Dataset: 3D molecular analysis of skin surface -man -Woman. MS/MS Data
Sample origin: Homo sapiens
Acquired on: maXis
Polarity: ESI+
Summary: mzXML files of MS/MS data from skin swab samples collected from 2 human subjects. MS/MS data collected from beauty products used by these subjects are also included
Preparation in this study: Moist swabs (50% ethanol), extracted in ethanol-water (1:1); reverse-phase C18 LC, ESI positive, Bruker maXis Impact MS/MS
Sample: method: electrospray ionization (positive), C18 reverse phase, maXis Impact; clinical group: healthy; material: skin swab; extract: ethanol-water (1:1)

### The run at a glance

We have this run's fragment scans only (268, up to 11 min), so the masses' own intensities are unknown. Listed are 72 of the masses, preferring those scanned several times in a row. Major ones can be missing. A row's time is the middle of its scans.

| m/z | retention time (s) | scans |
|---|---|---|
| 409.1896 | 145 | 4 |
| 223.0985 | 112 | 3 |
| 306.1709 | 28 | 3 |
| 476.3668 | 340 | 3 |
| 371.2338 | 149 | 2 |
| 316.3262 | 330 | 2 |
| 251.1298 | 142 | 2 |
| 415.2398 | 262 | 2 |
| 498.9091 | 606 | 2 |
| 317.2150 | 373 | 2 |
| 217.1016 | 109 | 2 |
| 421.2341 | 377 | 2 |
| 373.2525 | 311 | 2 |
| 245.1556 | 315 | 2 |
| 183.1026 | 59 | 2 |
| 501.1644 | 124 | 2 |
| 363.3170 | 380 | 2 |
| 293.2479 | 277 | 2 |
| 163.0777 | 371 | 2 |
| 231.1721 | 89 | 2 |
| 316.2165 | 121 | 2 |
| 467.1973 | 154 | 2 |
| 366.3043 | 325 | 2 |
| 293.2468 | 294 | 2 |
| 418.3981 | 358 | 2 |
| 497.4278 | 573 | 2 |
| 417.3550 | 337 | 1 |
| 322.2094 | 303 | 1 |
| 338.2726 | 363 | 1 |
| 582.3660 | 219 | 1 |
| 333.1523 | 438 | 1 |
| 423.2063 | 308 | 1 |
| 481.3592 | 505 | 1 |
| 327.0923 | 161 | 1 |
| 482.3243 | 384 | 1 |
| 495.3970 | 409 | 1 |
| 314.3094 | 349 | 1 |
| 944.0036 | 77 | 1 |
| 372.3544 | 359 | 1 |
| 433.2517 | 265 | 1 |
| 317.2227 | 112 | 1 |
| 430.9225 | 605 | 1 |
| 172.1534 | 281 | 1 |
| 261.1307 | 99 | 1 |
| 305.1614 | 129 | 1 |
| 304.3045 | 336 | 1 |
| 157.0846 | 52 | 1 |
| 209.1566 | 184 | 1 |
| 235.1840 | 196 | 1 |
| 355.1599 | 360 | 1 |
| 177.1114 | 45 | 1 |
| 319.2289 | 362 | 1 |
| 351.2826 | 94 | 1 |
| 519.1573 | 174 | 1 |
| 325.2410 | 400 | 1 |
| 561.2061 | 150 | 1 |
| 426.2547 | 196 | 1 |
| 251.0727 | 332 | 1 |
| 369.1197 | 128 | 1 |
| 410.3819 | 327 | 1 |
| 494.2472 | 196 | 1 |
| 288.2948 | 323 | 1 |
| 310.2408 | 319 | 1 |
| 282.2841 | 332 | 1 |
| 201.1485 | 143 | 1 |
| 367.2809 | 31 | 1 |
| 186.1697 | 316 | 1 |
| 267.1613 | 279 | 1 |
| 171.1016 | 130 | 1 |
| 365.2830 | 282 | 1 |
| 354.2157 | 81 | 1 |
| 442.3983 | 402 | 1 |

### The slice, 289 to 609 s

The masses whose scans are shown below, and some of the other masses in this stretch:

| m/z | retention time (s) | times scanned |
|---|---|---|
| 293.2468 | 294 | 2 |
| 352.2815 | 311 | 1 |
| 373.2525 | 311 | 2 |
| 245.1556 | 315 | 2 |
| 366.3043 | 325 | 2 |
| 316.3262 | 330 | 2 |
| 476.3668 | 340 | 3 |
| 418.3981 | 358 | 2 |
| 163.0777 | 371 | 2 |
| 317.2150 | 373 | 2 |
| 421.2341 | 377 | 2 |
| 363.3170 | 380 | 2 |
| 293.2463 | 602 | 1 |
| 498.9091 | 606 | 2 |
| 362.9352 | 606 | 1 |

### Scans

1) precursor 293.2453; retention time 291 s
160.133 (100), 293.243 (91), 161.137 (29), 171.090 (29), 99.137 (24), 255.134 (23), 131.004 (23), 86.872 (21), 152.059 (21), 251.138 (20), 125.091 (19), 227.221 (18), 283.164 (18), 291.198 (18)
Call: [M+H]+ of C14H32N2O4; best candidate, uncertain: Edetol, CC(O)CN(CCN(CC(C)O)CC(C)O)CC(C)O. Some main peaks are unassigned, so the spectrum may be mixed.

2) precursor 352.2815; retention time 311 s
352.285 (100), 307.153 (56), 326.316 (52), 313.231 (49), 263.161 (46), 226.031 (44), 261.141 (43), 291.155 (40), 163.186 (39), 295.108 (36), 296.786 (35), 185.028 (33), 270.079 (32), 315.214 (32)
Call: Best ion formula, uncertain: C19H39NNaO3+. This ion alone may not settle the call. Some main peaks are unassigned, so the spectrum may be mixed.

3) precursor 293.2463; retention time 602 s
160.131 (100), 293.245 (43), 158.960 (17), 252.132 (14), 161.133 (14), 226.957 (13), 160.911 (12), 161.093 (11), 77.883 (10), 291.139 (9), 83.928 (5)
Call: Best ion formula, uncertain: C14H33N2O4+. A better scan would help confirm this. Some main peaks are unassigned, so the spectrum may be mixed.

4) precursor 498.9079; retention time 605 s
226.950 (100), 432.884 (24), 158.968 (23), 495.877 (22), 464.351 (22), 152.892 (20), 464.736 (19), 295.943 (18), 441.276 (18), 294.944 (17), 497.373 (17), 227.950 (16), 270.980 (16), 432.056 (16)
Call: Likely inorganic or metal-containing ion. Confidence 0.65.

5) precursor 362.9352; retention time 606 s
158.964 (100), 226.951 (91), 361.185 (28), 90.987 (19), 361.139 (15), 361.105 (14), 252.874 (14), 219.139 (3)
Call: Likely inorganic or metal-containing ion. A better scan would help confirm this. Confidence 0.66.

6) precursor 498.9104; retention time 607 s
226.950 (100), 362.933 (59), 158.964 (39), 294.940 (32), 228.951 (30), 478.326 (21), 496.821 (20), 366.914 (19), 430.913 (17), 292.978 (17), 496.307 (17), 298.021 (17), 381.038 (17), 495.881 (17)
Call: Likely inorganic or metal-containing ion. Confidence 0.65.

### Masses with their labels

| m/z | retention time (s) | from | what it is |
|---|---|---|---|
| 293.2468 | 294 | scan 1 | tentatively Edetol, C14H32N2O4 [M+H]+ (the spectrum may be mixed), usually a lab contaminant |
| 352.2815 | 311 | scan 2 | tentatively C19H39NNaO3+ (the spectrum may be mixed) |
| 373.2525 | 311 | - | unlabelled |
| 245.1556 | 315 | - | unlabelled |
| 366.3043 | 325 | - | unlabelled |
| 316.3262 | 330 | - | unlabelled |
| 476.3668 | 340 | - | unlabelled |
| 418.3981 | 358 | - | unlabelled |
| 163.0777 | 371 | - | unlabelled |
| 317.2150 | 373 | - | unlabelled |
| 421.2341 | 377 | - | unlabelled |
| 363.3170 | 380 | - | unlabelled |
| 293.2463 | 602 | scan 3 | tentatively C14H33N2O4+ (the spectrum may be mixed) |
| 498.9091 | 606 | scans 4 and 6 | probably an inorganic or metal-containing ion |
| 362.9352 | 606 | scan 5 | probably an inorganic or metal-containing ion |